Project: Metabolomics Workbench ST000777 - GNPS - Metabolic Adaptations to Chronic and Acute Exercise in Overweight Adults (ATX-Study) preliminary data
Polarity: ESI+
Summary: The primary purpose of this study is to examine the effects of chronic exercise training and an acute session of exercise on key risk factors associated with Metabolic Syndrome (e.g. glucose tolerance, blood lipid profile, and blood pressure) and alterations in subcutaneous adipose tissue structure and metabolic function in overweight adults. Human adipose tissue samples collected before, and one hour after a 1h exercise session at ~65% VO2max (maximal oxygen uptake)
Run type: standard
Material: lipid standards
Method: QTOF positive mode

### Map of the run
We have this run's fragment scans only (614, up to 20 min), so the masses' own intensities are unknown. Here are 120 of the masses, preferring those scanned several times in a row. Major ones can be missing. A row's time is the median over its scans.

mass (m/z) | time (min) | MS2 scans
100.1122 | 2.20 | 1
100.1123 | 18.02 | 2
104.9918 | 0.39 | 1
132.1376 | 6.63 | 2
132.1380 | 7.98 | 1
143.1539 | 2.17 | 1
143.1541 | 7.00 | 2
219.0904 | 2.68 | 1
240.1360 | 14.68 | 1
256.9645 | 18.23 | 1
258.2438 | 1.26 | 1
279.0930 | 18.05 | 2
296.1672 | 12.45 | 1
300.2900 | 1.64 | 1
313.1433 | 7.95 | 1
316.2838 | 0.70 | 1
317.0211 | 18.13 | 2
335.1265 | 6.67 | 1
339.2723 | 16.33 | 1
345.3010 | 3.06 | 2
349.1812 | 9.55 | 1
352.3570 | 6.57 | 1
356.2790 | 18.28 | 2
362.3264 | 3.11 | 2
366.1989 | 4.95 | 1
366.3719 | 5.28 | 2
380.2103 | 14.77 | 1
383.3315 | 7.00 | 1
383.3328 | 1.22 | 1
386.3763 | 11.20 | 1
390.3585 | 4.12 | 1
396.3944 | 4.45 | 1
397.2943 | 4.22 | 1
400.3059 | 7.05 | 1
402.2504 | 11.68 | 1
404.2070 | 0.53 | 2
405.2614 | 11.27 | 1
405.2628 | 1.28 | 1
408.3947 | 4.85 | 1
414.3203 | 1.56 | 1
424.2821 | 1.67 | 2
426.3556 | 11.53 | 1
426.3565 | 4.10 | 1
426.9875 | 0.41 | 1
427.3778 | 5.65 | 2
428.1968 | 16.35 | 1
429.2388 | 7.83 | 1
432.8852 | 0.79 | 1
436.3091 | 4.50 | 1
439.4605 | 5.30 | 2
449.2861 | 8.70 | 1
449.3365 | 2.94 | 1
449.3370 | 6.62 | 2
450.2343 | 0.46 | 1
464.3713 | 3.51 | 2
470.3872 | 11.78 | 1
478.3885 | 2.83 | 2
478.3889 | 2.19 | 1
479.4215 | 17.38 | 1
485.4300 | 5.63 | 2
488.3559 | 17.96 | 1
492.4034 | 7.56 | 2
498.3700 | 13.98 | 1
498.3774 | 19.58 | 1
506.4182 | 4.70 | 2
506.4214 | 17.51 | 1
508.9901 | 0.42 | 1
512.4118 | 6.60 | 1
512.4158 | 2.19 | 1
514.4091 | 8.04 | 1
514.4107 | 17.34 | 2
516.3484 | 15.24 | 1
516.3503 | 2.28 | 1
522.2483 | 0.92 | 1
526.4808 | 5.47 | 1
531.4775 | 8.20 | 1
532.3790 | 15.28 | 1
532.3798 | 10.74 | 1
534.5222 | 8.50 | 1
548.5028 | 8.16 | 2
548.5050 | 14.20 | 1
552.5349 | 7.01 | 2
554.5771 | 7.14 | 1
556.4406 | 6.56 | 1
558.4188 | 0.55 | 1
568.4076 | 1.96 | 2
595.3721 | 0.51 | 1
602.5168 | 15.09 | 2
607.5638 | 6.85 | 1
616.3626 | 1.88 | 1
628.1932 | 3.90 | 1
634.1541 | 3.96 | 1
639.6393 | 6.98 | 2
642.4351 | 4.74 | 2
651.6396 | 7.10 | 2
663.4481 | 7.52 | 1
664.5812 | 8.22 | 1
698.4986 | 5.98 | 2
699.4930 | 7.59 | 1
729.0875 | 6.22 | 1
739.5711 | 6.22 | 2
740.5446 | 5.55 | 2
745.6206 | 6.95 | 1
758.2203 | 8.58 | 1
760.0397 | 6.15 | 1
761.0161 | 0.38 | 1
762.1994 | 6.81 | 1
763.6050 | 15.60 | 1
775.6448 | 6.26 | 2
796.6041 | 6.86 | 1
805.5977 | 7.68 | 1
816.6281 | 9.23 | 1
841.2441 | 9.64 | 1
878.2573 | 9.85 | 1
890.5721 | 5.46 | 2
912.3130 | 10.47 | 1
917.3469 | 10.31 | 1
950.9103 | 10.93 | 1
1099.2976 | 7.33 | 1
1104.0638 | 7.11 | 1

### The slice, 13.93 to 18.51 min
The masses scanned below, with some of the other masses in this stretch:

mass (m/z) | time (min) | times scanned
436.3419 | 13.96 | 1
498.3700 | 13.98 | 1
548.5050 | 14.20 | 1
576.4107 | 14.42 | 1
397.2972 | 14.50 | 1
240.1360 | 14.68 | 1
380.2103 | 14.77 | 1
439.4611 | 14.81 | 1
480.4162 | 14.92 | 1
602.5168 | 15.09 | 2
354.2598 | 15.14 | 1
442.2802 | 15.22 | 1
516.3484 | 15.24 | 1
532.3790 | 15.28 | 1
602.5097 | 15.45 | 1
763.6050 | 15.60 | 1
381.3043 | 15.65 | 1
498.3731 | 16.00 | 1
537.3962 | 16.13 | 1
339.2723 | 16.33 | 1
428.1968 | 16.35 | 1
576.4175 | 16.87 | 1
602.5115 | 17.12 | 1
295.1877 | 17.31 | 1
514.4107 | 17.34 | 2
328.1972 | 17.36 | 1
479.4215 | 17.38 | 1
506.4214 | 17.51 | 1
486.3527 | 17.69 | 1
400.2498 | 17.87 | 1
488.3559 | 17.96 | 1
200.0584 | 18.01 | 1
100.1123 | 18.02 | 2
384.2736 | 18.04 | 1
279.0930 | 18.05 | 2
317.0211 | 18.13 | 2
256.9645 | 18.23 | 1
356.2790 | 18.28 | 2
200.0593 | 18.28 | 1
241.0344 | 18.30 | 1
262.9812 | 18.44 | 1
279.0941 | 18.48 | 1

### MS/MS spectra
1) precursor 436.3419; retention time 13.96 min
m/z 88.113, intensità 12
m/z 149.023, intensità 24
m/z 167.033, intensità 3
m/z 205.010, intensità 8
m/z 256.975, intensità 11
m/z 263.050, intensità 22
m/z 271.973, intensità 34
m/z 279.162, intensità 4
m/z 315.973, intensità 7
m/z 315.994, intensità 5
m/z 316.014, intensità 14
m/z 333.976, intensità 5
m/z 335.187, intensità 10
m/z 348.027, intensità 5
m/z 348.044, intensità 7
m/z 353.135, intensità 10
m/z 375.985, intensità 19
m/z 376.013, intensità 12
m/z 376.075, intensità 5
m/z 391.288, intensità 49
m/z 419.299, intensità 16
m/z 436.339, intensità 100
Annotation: Best ion formula, uncertain: C26H46NO4+.

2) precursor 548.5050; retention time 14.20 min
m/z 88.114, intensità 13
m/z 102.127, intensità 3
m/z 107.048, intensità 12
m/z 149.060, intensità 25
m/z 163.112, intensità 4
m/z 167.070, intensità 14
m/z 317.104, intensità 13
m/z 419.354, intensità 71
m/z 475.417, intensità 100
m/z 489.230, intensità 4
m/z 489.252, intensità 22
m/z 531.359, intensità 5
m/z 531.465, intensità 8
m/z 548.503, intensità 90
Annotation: Likely Irganox 1076, CCCCCCCCCCCCCCCCCCOC(=O)CCc1cc(C(C)(C)C)c(O)c(C(C)(C)C)c1 or a close isomer (C35H62O3, [M+NH4]+). (p = 0.87).
Possible structures for C35H62O3 [M+NH4]+ (probability):
- Irganox 1076, CCCCCCCCCCCCCCCCCCOC(=O)CCc1cc(C(C)(C)C)c(O)c(C(C)(C)C)c1, p=40%
- something else, p=60%
Peaks:
- 548.503: precursor
- 475.417: C31H55O3+ (C4H11N lost)
- 419.354: C27H47O3+
- 167.070: C9H11O3+
- 149.060: C9H9O2+
- 107.048: C7H7O+

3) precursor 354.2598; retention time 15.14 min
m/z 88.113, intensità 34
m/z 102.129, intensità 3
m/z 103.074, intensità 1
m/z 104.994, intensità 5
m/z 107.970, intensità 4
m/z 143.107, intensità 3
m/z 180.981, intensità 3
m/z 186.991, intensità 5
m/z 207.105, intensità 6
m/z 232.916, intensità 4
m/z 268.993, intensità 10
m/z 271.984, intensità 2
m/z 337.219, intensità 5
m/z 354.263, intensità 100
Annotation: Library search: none. No confident formula. Small ions: 102.129 C6H16N+, 88.113 C5H14N+.

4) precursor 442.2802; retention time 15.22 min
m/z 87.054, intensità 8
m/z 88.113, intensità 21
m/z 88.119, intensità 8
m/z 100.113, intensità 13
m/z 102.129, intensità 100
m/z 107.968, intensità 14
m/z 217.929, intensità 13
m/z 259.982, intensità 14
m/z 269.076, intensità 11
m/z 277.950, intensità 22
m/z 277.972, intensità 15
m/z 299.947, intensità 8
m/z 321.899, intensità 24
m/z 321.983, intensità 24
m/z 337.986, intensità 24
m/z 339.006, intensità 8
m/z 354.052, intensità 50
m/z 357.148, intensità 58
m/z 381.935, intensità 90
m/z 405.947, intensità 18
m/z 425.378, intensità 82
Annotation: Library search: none. No confident formula. Small ions: 100.113 C6H14N+, 88.113 C5H14N+, 87.054 C3H7N2O+.

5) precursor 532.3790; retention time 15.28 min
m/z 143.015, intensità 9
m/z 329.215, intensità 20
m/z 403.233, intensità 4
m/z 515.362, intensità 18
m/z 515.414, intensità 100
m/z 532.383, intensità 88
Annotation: Best ion formula, uncertain: C28H54NO8+.

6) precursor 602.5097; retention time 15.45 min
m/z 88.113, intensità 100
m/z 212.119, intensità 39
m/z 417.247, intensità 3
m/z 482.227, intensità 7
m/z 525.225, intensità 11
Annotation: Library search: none. Ranked ion formulas (unconfirmed): C38H68NO4+, score 0.15. Small ions: 88.113 C5H14N+.

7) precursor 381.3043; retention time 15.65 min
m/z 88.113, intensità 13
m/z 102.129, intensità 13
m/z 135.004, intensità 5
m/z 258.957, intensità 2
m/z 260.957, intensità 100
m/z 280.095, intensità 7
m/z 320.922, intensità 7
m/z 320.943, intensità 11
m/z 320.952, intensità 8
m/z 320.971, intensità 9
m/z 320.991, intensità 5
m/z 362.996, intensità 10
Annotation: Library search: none. No confident formula. Small ions: 102.129 C6H16N+, 88.113 C5H14N+.

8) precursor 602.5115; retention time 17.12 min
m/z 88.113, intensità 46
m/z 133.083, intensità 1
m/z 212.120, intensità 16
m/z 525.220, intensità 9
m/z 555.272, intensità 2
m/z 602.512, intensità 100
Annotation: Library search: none. Ranked ion formulas (unconfirmed): C38H68NO4+, score 0.40. Small ions: 88.113 C5H14N+.

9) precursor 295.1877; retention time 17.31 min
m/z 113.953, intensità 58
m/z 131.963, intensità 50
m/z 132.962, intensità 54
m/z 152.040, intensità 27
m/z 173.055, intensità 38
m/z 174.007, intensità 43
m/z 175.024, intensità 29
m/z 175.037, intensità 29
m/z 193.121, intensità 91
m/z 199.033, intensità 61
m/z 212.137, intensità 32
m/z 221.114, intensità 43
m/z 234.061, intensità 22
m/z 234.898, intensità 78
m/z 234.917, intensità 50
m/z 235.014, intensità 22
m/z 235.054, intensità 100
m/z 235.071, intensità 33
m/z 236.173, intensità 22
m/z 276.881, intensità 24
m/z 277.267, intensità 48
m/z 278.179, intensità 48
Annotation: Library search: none. No confident formula.

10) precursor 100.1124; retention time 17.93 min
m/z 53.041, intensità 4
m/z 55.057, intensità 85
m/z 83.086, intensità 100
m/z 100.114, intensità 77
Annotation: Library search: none. No confident formula. Neutral losses: NH3 to 83.086. Small ions: 83.086 C6H11+.

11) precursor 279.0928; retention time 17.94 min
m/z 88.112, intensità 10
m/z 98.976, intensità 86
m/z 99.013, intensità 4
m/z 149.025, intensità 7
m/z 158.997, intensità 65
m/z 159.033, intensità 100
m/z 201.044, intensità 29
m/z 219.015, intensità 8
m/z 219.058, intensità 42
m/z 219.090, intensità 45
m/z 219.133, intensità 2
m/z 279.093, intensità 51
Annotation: Reads as metal adduct ion. (p = 0.62)

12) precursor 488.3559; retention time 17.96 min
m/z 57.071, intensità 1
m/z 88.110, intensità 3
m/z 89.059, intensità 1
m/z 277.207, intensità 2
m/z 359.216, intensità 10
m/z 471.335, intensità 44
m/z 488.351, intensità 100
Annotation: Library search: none. Ranked ion formulas (unconfirmed): C26H50NO7+, score 0.21.

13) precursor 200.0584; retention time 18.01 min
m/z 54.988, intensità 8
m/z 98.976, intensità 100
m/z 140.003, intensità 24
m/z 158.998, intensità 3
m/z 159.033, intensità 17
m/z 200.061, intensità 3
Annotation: Reads as calcium adduct ion (CaC7H14NO3+). (p = 0.58)

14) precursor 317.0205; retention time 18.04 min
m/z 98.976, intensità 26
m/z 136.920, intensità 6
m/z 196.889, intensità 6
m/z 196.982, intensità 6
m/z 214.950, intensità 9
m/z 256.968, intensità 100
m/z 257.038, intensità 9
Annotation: Reads as inorganic or metal-containing ion. (p = 0.80)

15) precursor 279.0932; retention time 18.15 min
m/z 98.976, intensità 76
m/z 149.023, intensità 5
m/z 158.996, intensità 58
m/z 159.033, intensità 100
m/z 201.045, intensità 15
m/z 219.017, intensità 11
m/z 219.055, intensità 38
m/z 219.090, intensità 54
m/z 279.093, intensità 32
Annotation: Reads as metal adduct ion. (p = 0.62)

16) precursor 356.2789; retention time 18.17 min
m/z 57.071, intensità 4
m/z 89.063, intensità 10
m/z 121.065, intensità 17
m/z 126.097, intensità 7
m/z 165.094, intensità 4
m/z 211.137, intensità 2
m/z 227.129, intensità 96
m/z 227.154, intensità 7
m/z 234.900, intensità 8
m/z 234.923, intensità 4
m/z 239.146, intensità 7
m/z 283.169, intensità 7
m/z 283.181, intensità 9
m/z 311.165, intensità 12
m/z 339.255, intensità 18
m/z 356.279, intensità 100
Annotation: Best ion formula, uncertain: C20H38NO4+. A better scan would help confirm this. (p = 0.82).
Peaks:
- 356.279: precursor
- 339.255: C20H35O4+ (NH3 lost)
- 227.129: C12H19O4+
- 121.065: C8H9O+

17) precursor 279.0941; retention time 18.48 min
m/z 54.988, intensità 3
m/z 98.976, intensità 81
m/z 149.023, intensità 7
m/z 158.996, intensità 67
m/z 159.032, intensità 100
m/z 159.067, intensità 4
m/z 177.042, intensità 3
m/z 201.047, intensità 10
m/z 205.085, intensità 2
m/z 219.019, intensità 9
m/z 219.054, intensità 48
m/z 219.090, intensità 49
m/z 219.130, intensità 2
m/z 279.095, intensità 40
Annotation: Reads as metal adduct ion. (p = 0.62)

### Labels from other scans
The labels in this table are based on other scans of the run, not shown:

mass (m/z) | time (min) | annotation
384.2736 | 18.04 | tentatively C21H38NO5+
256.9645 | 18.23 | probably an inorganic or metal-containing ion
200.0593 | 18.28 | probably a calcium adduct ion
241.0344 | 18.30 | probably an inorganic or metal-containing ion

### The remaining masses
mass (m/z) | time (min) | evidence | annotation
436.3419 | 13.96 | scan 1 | tentatively C26H46NO4+
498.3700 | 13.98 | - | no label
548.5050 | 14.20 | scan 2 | likely Irganox 1076 or an isomer, C35H62O3 [M+NH4]+, usually a lab contaminant
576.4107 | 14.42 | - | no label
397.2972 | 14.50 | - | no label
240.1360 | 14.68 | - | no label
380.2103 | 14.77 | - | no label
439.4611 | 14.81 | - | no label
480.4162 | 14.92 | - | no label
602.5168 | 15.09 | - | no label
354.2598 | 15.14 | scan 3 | no label
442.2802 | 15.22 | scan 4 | no label
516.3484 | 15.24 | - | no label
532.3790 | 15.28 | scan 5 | tentatively C28H54NO8+
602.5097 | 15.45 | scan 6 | no label
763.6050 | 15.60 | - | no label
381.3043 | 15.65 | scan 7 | no label
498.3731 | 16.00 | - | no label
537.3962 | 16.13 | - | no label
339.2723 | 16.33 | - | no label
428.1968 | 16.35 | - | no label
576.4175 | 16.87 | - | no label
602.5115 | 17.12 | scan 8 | no label
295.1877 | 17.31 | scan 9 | no label
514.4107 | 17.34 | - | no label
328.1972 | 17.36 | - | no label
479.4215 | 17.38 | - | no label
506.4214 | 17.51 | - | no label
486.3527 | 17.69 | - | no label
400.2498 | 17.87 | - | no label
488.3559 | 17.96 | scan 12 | no label
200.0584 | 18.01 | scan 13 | probably a calcium adduct ion
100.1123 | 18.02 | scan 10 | no label
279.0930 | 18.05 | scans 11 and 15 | probably a metal adduct ion
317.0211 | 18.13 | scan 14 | probably an inorganic or metal-containing ion
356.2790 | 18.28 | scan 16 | tentatively C20H38NO4+
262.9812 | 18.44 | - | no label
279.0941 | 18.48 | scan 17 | probably a metal adduct ion